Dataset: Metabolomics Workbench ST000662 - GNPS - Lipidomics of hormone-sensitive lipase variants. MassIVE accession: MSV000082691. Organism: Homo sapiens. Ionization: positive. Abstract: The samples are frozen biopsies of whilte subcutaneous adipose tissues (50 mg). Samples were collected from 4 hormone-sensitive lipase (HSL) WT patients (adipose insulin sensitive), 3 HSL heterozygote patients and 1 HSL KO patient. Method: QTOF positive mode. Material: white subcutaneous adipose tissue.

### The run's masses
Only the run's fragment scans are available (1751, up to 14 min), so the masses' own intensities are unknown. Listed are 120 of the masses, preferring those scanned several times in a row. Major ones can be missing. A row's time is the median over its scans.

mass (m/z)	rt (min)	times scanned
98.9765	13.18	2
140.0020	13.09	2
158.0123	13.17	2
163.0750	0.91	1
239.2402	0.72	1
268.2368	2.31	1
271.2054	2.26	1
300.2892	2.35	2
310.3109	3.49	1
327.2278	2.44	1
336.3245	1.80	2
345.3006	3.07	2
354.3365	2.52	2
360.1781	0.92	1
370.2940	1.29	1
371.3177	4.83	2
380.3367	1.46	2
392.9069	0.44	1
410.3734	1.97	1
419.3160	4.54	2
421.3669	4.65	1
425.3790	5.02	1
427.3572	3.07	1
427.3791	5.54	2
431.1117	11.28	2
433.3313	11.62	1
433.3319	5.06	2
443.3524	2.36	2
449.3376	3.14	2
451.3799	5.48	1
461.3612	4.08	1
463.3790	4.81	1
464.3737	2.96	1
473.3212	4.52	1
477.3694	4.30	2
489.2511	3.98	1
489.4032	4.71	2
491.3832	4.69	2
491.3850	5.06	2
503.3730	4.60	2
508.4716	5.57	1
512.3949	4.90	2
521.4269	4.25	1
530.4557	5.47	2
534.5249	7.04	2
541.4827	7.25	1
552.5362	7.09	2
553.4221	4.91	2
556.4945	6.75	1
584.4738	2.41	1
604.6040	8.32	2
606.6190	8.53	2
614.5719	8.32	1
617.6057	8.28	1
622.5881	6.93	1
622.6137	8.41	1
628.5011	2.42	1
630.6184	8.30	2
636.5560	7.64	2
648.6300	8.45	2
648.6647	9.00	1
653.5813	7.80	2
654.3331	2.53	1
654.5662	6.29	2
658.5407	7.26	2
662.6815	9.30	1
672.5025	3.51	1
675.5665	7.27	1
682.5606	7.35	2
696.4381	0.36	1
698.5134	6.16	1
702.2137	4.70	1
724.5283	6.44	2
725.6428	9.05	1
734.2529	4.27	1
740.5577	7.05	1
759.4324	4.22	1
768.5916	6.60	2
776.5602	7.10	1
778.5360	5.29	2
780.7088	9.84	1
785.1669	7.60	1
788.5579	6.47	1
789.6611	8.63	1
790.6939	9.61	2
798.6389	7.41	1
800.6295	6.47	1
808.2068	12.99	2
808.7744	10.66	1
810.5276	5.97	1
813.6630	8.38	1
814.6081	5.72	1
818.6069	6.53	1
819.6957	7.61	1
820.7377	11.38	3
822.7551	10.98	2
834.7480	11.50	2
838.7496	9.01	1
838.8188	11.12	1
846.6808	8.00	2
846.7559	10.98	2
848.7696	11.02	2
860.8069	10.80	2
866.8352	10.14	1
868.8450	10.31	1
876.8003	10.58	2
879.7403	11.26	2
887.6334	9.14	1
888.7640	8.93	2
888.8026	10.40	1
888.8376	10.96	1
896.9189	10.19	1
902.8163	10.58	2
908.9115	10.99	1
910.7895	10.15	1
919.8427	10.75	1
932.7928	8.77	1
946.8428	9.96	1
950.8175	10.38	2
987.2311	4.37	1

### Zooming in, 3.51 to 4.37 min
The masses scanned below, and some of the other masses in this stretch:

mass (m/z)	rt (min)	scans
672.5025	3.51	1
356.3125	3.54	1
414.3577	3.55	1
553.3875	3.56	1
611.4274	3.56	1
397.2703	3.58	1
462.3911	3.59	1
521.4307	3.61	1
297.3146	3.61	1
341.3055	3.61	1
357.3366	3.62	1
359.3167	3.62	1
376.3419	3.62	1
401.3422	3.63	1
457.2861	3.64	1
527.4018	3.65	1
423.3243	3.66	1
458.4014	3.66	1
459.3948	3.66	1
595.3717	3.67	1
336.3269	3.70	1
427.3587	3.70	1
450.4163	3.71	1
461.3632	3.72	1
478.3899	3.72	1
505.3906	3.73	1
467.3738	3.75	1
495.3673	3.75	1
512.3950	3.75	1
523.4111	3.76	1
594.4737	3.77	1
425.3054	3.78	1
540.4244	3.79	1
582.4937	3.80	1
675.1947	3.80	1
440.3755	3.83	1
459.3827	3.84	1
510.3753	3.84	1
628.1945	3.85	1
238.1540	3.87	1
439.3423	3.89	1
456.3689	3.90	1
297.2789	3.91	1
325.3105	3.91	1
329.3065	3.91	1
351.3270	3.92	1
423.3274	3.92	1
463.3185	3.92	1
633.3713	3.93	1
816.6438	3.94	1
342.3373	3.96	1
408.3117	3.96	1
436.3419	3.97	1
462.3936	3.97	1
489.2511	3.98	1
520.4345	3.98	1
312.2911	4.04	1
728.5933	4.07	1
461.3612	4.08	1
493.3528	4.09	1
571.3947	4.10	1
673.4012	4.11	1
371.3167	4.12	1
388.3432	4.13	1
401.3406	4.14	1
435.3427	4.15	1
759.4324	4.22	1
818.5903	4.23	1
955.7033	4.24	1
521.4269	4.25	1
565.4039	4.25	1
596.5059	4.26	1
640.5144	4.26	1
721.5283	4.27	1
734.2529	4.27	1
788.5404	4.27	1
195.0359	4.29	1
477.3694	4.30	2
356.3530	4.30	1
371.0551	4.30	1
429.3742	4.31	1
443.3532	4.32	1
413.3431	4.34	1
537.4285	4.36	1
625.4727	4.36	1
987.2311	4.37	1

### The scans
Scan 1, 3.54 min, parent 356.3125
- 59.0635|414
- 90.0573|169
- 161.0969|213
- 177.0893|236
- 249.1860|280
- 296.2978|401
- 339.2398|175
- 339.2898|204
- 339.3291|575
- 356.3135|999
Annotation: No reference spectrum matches. No formula scored well.

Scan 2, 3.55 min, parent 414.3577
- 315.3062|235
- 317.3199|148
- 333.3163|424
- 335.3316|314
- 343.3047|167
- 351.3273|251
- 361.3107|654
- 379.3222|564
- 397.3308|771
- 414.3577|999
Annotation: Composition C24H48NO4+; not identified further.
Annotated peaks: m/z 315.3062 C23H39+ | m/z 317.3199 C23H41+ | m/z 333.3163 C23H41O+ | m/z 335.3316 C23H43O+ (loss of CH5NO3) | m/z 351.3273 C23H43O2+ (loss of CH5NO2) | m/z 361.3107 C24H41O2+ (loss of 2 H2O + NH3) | m/z 379.3222 C24H43O3+ (loss of H2O + NH3) | m/z 397.3308 C24H45O4+ (loss of NH3) | m/z 414.3577 precursor

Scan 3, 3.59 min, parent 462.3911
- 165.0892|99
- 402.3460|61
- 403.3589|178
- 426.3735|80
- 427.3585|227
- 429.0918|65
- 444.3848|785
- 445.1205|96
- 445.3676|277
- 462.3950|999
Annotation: Tentative composition C29H52NO3+.
Annotated peaks: m/z 403.3589 C27H47O2+ (loss of C2H5NO) | m/z 426.3735 C29H48NO+ (loss of 2 H2O) | m/z 427.3585 C29H47O2+ (loss of H2O + NH3) | m/z 444.3848 C29H50NO2+ (loss of H2O) | m/z 445.3676 C29H49O3+ (loss of NH3) | m/z 462.3950 precursor

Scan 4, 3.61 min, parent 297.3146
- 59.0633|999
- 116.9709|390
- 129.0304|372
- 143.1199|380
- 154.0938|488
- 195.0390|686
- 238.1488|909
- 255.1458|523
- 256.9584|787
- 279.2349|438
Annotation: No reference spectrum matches. No formula scored well.

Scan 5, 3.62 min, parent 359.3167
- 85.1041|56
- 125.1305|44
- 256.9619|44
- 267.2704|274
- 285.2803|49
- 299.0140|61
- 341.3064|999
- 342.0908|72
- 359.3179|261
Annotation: Tentatively the lipid MG 18:0 (C21H42O4, [M+H]+). A better scan would help confirm this.
Annotated peaks: m/z 267.2704 C18H35O+ (loss of C3H8O3) | m/z 285.2803 C18H37O2+ (loss of C3H6O2) | m/z 341.3064 C21H41O3+ (loss of H2O) | m/z 359.3179 precursor

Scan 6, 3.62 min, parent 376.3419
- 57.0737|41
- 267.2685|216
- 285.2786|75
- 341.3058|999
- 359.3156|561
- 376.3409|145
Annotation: Appears at about the same time as scan 5, and the two masses fit one molecule, C21H42O4, as [M+H]+ there and [M+NH4]+ here. That would make the ion C21H46NO4+.
Annotated peaks: m/z 267.2685 C18H35O+ | m/z 285.2786 C18H37O2+ (loss of C3H9NO2) | m/z 341.3058 C21H41O3+ (loss of H2O + NH3) | m/z 359.3156 C21H43O4+ (loss of NH3) | m/z 376.3409 precursor

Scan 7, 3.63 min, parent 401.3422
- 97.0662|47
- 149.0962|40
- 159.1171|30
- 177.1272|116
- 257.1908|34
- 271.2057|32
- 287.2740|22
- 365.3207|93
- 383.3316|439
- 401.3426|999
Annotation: [M+H]+ of C27H44O2; best candidate, uncertain: 7-alpha-hydroxy-4-cholesten-3-one, CC(C)CCCC(C)C1CCC2C3C(O)CC4=CC(=O)CCC4(C)C3CCC12C. Class: Steroids and steroid derivatives.
Annotated peaks: m/z 97.0662 C6H9O+ | m/z 149.0962 C10H13O+ | m/z 159.1171 C12H15+ | m/z 177.1272 C12H17O+ | m/z 257.1908 C18H25O+ | m/z 271.2057 C19H27O+ | m/z 287.2740 C21H35+ | m/z 365.3207 C27H41+ (loss of 2 H2O) | m/z 383.3316 C27H43O+ (loss of H2O) | m/z 401.3426 precursor
Possible structures for C27H44O2 [M+H]+ (probability): 0.52 7-alpha-hydroxy-4-cholesten-3-one, CC(C)CCCC(C)C1CCC2C3C(O)CC4=CC(=O)CCC4(C)C3CCC12C | 0.07 CC(C)CCCC(C)C1CC(O)C2C3CC=C4CC(=O)CCC4(C)C3CCC12C | 0.05 CC(C)CCCC(C)C1CCC2C3CCC4=CC(=O)CCC4(C)C3C(O)CC12C | 0.05 CC(C)CCCC(C)C1CCC2C3CC(O)C4=CC(=O)CCC4(C)C3CCC12C | 0.04 alfacalcidol, C=C1C(=CC=C2CCCC3(C)C2CCC3C(C)CCCC(C)C)CC(O)CC1O | 0.27 none of these

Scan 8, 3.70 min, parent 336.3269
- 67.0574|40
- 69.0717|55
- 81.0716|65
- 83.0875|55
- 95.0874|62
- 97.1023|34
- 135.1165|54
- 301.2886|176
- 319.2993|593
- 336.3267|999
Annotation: Composition C22H42NO+; not identified further.
Annotated peaks: m/z 97.1023 C7H13+ | m/z 135.1165 C10H15+ | m/z 301.2886 C22H37+ (loss of H2O + NH3) | m/z 319.2993 C22H39O+ (loss of NH3) | m/z 336.3267 precursor

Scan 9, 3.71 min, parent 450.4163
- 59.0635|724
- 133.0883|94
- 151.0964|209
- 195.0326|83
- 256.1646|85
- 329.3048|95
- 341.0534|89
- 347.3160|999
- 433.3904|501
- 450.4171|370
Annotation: Tentative composition C25H56NO5+.
Annotated peaks: m/z 151.0964 C6H15O4+ | m/z 347.3160 C20H43O4+ | m/z 433.3904 C25H53O5+ (loss of NH3) | m/z 450.4171 precursor

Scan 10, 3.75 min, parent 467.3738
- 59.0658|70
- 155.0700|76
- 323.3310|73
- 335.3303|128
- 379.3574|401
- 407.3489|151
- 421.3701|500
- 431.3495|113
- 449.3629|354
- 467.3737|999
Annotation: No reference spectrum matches. No formula scored well. Losses from the precursor: H2O to 449.3629, CH2O2 to 421.3701, C5H8O4 to 335.3303.

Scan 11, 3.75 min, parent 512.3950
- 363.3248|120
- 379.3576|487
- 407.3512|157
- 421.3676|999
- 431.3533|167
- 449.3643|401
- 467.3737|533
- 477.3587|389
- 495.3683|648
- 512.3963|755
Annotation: Ion C29H54NO6+, likely [M+NH4]+ of C29H50O6; structure open.
Annotated peaks: m/z 363.3248 C24H43O2+ | m/z 379.3576 C25H47O2+ | m/z 407.3512 C26H47O3+ | m/z 421.3676 C27H49O3+ (loss of C2H5NO3) | m/z 431.3533 C28H47O3+ | m/z 449.3643 C28H49O4+ (loss of CH5NO2) | m/z 467.3737 C28H51O5+ (loss of CH3NO) | m/z 477.3587 C29H49O5+ (loss of H2O + NH3) | m/z 495.3683 C29H51O6+ (loss of NH3) | m/z 512.3963 precursor

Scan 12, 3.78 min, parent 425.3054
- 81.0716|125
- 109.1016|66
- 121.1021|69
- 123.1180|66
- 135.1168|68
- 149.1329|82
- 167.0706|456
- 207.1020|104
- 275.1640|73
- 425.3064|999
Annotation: Composition C28H41O3+; not identified further. Class: Prenol lipids.
Annotated peaks: m/z 109.1016 C8H13+ | m/z 121.1021 C9H13+ | m/z 123.1180 C9H15+ | m/z 135.1168 C10H15+ | m/z 149.1329 C11H17+ | m/z 167.0706 C9H11O3+ | m/z 207.1020 C12H15O3+ | m/z 275.1640 C17H23O3+ | m/z 425.3064 precursor

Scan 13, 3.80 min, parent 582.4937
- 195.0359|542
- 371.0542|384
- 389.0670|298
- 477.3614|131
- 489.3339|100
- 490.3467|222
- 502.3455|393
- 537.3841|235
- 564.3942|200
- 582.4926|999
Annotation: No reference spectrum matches. No formula scored well.

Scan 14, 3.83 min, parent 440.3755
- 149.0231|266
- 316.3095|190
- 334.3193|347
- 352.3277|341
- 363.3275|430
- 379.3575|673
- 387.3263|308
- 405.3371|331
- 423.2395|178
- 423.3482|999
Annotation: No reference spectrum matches. Tentative formulas, best first: C26H50NO4+, score 0.76. Under C26H50NO4+: fragments: 423.3482 C26H47O4+, 405.3371 C26H45O3+, 387.3263 C26H43O2+, 379.3575 C25H47O2+, 363.3275 C24H43O2+. Losses from the precursor: NH3 to 423.3482, H2O + NH3 to 405.3371.

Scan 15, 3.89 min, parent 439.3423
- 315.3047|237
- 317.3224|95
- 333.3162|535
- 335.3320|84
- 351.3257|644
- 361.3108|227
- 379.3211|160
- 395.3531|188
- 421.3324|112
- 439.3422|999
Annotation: Composition C26H47O5+; not identified further.
Annotated peaks: m/z 315.3047 C23H39+ | m/z 317.3224 C23H41+ | m/z 333.3162 C23H41O+ | m/z 335.3320 C23H43O+ | m/z 351.3257 C23H43O2+ (loss of C3H4O3) | m/z 361.3108 C24H41O2+ (loss of C2H6O3) | m/z 379.3211 C24H43O3+ (loss of C2H4O2) | m/z 395.3531 C25H47O3+ (loss of CO2) | m/z 421.3324 C26H45O4+ (loss of H2O) | m/z 439.3422 precursor

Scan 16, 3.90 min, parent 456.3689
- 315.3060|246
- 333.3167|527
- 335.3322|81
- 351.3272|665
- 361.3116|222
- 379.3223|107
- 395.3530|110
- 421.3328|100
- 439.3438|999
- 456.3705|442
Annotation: Ion C26H50NO5+, likely [M+NH4]+ of C26H46O5; structure open. Class: Fatty Acyls.
Annotated peaks: m/z 315.3060 C23H39+ | m/z 333.3167 C23H41O+ | m/z 335.3322 C23H43O+ | m/z 351.3272 C23H43O2+ | m/z 361.3116 C24H41O2+ | m/z 379.3223 C24H43O3+ (loss of C2H7NO2) | m/z 395.3530 C25H47O3+ (loss of CH3NO2) | m/z 421.3328 C26H45O4+ (loss of H2O + NH3) | m/z 439.3438 C26H47O5+ (loss of NH3) | m/z 456.3705 precursor
Possible structures for C26H46O5 [M+NH4]+ (probability): 0.46 CCCCCCCCCCCCCCCCCC=C1CC(CO)(COC(C)=O)OC1=O | 0.54 none of these

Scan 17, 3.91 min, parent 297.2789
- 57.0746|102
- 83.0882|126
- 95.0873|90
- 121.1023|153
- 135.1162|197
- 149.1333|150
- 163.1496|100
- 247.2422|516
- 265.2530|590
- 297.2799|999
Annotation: Composition C19H37O2+; not identified further.
Annotated peaks: m/z 121.1023 C9H13+ | m/z 135.1162 C10H15+ | m/z 149.1333 C11H17+ | m/z 163.1496 C12H19+ | m/z 247.2422 C18H31+ | m/z 265.2530 C18H33O+ (loss of CH4O) | m/z 297.2799 precursor

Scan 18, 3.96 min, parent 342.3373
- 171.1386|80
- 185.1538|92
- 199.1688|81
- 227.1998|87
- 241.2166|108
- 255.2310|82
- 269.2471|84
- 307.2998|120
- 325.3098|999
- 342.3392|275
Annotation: Composition C21H44NO2+; not identified further.
Annotated peaks: m/z 171.1386 C10H19O2+ | m/z 185.1538 C11H21O2+ | m/z 199.1688 C12H23O2+ | m/z 227.1998 C14H27O2+ | m/z 241.2166 C15H29O2+ | m/z 255.2310 C16H31O2+ (loss of C5H13N) | m/z 269.2471 C17H33O2+ (loss of C4H11N) | m/z 307.2998 C21H39O+ (loss of H2O + NH3) | m/z 325.3098 C21H41O2+ (loss of NH3) | m/z 342.3392 precursor

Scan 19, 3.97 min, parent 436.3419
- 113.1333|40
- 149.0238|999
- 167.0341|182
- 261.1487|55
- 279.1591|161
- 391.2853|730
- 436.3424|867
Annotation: Ion C26H46NO4+, likely [M+NH4]+ of C26H42O4; structure open. Class: Benzene and substituted derivatives.
Annotated peaks: m/z 113.1333 C8H17+ | m/z 149.0238 C8H5O3+ | m/z 167.0341 C8H7O4+ | m/z 279.1591 C16H23O4+ | m/z 391.2853 C24H39O4+ (loss of C2H7N) | m/z 436.3424 precursor

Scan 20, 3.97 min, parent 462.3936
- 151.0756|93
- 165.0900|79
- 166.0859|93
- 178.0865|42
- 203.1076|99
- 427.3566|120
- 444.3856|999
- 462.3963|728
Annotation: Tentative composition C29H52NO3+.
Annotated peaks: m/z 151.0756 C9H11O2+ | m/z 166.0859 C9H12NO2+ | m/z 178.0865 C10H12NO2+ | m/z 203.1076 C13H15O2+ | m/z 427.3566 C29H47O2+ (loss of H2O + NH3) | m/z 444.3856 C29H50NO2+ (loss of H2O) | m/z 462.3963 precursor

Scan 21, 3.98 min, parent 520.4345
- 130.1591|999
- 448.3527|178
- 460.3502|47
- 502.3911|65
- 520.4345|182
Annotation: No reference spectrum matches. Tentative formulas, best first: C32H58NO4+, score 0.39. Small ions: 130.1591 C8H20N+.

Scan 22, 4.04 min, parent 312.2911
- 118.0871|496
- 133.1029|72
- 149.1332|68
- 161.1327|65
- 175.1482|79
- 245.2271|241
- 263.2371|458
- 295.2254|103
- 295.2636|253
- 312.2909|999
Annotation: Composition C19H38NO2+; not identified further.
Annotated peaks: m/z 118.0871 C5H12NO2+ | m/z 149.1332 C11H17+ | m/z 161.1327 C12H17+ | m/z 245.2271 C18H29+ | m/z 263.2371 C18H31O+ | m/z 295.2636 C19H35O2+ (loss of NH3) | m/z 312.2909 precursor

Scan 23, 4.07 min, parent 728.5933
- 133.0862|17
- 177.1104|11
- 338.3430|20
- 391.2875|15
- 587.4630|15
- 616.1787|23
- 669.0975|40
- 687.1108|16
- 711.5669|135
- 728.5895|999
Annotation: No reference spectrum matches. Tentative formulas, best first: C44H78N3O5+, score 0.17. Losses from the precursor: NH3 to 711.5669.

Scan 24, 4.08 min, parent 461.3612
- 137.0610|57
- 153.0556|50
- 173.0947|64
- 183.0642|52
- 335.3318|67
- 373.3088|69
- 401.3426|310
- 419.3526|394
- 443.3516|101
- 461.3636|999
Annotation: Composition C29H49O4+; not identified further.
Annotated peaks: m/z 137.0610 C8H9O2+ | m/z 153.0556 C8H9O3+ | m/z 335.3318 C23H43O+ | m/z 373.3088 C25H41O2+ (loss of C4H8O2) | m/z 401.3426 C27H45O2+ (loss of C2H4O2) | m/z 419.3526 C27H47O3+ (loss of C2H2O) | m/z 443.3516 C29H47O3+ (loss of H2O) | m/z 461.3636 precursor

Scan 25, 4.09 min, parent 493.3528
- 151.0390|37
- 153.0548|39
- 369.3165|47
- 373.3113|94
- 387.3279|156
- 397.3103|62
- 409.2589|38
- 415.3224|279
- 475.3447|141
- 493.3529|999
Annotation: Precursor ion composition C29H49O6+; no structure assigned.
Annotated peaks: m/z 151.0390 C8H7O3+ | m/z 153.0548 C8H9O3+ | m/z 369.3165 C26H41O+ | m/z 373.3113 C25H41O2+ | m/z 387.3279 C26H43O2+ | m/z 397.3103 C27H41O2+ | m/z 409.2589 C23H37O6+ (loss of C6H12) | m/z 415.3224 C27H43O3+ (loss of C2H6O3) | m/z 475.3447 C29H47O5+ (loss of H2O) | m/z 493.3529 precursor

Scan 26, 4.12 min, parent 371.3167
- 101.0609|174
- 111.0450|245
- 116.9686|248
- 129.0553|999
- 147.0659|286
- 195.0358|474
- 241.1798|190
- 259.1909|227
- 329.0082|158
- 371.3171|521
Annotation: [M+H]+ of C22H42O4, probably Di(2-ethylhexyl) adipate, CCCCC(CC)COC(=O)CCCCC(=O)OCC(CC)CCCC. Class: Fatty Acyls.
Annotated peaks: m/z 101.0609 C5H9O2+ | m/z 111.0450 C6H7O2+ | m/z 129.0553 C6H9O3+ | m/z 147.0659 C6H11O4+ | m/z 241.1798 C14H25O3+ (piece *C(=O)CCCCC(=O)OCC(CC)CCCC) | m/z 259.1909 C14H27O4+ (piece *OC(=O)CCCCC(=O)OCC(CC)CCCC) | m/z 371.3171 precursor
Possible structures for C22H42O4 [M+H]+ (probability): 0.75 Di(2-ethylhexyl) adipate, CCCCC(CC)COC(=O)CCCCC(=O)OCC(CC)CCCC | 0.05 Dioctyl adipate, CCCCCCCCOC(=O)CCCCC(=O)OCCCCCCCC | 0.20 none of these

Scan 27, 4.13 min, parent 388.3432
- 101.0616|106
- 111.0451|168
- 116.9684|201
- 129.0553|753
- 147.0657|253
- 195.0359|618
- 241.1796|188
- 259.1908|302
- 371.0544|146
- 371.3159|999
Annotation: Elutes with scan 26, and the two masses fit one molecule, C22H42O4, as [M+H]+ there and [M+NH4]+ here. That would make the ion C22H46NO4+.
Annotated peaks: m/z 111.0451 C6H7O2+ | m/z 129.0553 C6H9O3+ | m/z 147.0657 C6H11O4+ | m/z 259.1908 C14H27O4+ | m/z 371.3159 C22H43O4+ (loss of NH3)

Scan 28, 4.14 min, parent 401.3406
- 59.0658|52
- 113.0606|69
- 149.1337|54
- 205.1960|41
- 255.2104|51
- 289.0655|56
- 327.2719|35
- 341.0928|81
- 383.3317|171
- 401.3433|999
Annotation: Composition C27H45O2+; not identified further.
Annotated peaks: m/z 113.0606 C6H9O2+ | m/z 149.1337 C11H17+ | m/z 205.1960 C15H25+ | m/z 255.2104 C19H27+ | m/z 383.3317 C27H43O+ (loss of H2O) | m/z 401.3433 precursor

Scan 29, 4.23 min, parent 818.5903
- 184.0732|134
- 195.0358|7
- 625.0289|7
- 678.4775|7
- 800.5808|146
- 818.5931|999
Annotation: Ion C44H85NO10P+, likely [M+H]+ of C44H84NO10P; structure open. Class: Glycerophospholipids.
Annotated peaks: m/z 184.0732 C5H15NO4P+ | m/z 800.5808 C44H83NO9P+ (loss of H2O) | m/z 818.5931 precursor

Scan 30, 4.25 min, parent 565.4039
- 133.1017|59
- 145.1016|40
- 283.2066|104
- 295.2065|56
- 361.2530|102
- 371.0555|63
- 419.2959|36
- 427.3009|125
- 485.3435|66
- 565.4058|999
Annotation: Composition C40H53O2+; not identified further. Class: Prenol lipids.
Annotated peaks: m/z 133.1017 C10H13+ | m/z 145.1016 C11H13+ | m/z 283.2066 C20H27O+ | m/z 295.2065 C21H27O+ | m/z 361.2530 C26H33O+ | m/z 419.2959 C29H39O2+ | m/z 427.3009 C31H39O+ | m/z 485.3435 C34H45O2+ (loss of C6H8) | m/z 565.4058 precursor

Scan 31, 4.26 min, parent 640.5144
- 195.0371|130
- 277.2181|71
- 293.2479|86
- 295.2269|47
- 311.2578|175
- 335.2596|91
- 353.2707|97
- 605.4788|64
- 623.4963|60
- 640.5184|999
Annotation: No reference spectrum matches. No formula scored well. Losses from the precursor: H2O + NH3 to 605.4788.

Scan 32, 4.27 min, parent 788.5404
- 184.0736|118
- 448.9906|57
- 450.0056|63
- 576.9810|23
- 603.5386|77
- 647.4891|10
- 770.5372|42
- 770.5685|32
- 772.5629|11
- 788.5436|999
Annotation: PS 36:2, C42H78NO10P, [M+H]+; phosphatidylserine by its class-specific fragments.
Annotated peaks: m/z 603.5386 C39H71O4+ | m/z 647.4891 C39H67O7+ | m/z 770.5372 C42H77NO9P+ (loss of H2O) | m/z 788.5436 precursor

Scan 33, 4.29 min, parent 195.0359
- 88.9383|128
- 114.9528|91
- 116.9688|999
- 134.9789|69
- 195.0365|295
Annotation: Reads as inorganic or metal-containing ion.

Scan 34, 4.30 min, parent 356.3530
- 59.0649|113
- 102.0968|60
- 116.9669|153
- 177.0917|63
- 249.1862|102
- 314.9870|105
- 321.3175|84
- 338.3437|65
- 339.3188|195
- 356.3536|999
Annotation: Tentative composition C22H46NO2+.

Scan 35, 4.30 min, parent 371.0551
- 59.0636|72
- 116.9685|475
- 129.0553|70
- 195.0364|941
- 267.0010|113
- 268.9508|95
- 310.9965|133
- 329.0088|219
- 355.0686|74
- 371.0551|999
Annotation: Reads as metal adduct ion.

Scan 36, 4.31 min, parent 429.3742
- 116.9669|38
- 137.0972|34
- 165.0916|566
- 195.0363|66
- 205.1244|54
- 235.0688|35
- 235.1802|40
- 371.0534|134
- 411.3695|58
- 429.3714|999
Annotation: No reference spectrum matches. Tentative formulas, best first: C29H49O2+, score 0.46. Small ions: 137.0972 C9H13O+.

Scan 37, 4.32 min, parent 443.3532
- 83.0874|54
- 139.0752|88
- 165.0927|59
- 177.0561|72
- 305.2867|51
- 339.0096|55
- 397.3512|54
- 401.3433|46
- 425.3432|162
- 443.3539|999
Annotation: Composition C29H47O3+; not identified further.

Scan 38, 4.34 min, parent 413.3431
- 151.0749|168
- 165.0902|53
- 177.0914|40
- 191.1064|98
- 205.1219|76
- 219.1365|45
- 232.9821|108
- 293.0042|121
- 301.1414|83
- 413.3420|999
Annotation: Tentative composition C28H45O2+.
Annotated peaks: m/z 151.0749 C9H11O2+ | m/z 165.0902 C10H13O2+ | m/z 177.0914 C11H13O2+ | m/z 191.1064 C12H15O2+ | m/z 205.1219 C13H17O2+ | m/z 413.3420 precursor
Possible structures for C28H44O2 [M+H]+ (probability): 0.47 CC(C)=CCCC(C)CCCC(C)=CCCC1(C)CCc2cc(O)c(C)c(C)c2O1 | 0.53 none of these

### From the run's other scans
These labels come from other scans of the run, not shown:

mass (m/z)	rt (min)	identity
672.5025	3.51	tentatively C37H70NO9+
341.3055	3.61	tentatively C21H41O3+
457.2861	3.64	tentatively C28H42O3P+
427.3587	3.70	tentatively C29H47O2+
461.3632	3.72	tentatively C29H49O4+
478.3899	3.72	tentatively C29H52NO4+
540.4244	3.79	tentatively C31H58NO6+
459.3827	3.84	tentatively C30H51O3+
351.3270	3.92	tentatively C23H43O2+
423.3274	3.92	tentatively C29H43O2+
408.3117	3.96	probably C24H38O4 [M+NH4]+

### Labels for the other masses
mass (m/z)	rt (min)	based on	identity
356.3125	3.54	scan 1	not assigned
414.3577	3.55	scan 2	C24H48NO4+
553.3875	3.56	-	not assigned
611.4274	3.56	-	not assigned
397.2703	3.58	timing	probably [M+K]+ of the molecule that gives 359.3167 (tentatively MG 18:0)
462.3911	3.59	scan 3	tentatively C29H52NO3+
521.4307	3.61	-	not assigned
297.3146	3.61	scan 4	not assigned
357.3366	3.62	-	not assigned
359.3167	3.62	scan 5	tentatively MG 18:0, C21H42O4 [M+H]+
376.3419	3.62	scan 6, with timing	probably [M+NH4]+ of the molecule that gives 359.3167 (tentatively MG 18:0)
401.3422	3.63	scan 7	tentatively 7-alpha-hydroxy-4-cholesten-3-one, C27H44O2 [M+H]+
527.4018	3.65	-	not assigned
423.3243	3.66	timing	probably [M+Na]+ of the molecule that gives 401.3422 (tentatively 7-alpha-hydroxy-4-cholesten-3-one)
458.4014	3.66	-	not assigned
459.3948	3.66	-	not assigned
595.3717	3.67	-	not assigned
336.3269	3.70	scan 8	C22H42NO+
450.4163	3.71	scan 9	tentatively C25H56NO5+
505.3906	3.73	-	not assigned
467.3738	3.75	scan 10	not assigned
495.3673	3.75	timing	probably [M+H]+ of the molecule that gives 512.3950 (C29H50O6)
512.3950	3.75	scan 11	probably C29H50O6 [M+NH4]+
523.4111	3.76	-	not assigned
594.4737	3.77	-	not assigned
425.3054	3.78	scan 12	C28H41O3+
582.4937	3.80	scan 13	not assigned
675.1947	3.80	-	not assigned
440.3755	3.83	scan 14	not assigned
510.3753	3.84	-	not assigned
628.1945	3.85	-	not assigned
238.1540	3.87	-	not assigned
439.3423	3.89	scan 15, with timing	probably [M+H]+ of the molecule that gives 456.3689 (C26H46O5)
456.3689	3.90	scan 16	probably C26H46O5 [M+NH4]+
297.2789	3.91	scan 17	C19H37O2+
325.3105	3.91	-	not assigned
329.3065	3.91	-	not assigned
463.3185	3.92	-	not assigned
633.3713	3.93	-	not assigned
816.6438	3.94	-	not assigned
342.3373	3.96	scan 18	C21H44NO2+
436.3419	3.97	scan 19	probably C26H42O4 [M+NH4]+
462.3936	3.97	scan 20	tentatively C29H52NO3+
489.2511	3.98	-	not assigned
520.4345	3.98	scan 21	not assigned
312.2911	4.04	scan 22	C19H38NO2+
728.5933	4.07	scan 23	not assigned
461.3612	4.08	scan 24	C29H49O4+
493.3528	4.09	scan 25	C29H49O6+
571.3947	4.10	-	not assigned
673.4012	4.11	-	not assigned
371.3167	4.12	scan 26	likely Di(2-ethylhexyl) adipate, C22H42O4 [M+H]+, usually a lab contaminant
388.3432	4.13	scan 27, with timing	probably [M+NH4]+ of the molecule that gives 371.3167 (likely Di(2-ethylhexyl) adipate), usually a lab contaminant
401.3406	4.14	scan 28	C27H45O2+
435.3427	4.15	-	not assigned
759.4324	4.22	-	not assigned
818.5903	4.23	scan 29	probably C44H84NO10P [M+H]+
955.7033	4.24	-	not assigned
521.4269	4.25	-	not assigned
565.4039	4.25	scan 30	C40H53O2+
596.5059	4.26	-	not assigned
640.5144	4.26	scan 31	not assigned
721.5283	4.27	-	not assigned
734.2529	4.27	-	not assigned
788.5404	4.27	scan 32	PS 36:2, C42H78NO10P [M+H]+
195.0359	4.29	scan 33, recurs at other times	probably an inorganic or metal-containing ion (perhaps background, or a peak's tail)
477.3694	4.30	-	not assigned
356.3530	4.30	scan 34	tentatively C22H46NO2+
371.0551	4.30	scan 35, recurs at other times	probably a metal adduct ion (perhaps background, or a peak's tail)
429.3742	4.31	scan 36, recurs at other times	not assigned (perhaps background, or a peak's tail)
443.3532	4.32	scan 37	probably C29H47O3+
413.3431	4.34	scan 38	tentatively C28H45O2+
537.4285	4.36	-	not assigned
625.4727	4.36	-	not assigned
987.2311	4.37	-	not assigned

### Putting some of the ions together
- At 3.62 min, 3 masses probably come from one molecule, tentatively MG 18:0 (C21H42O4): 359.3167 [M+H]+, 376.3419 [M+NH4]+ and 397.2703 [M+K]+.
- At 3.63 min, 2 masses probably come from one molecule, tentatively 7-alpha-hydroxy-4-cholesten-3-one (C27H44O2): 401.3422 [M+H]+ and 423.3243 [M+Na]+.
- At 3.75 min, 2 masses probably come from one molecule, C29H50O6: 512.3950 [M+NH4]+ and 495.3673 [M+H]+.
- At 3.90 min, 2 masses probably come from one molecule, C26H46O5: 456.3689 [M+NH4]+ and 439.3423 [M+H]+.
- At 4.12 min, 2 masses probably come from one molecule, likely Di(2-ethylhexyl) adipate (C22H42O4), usually a lab contaminant: 371.3167 [M+H]+ and 388.3432 [M+NH4]+.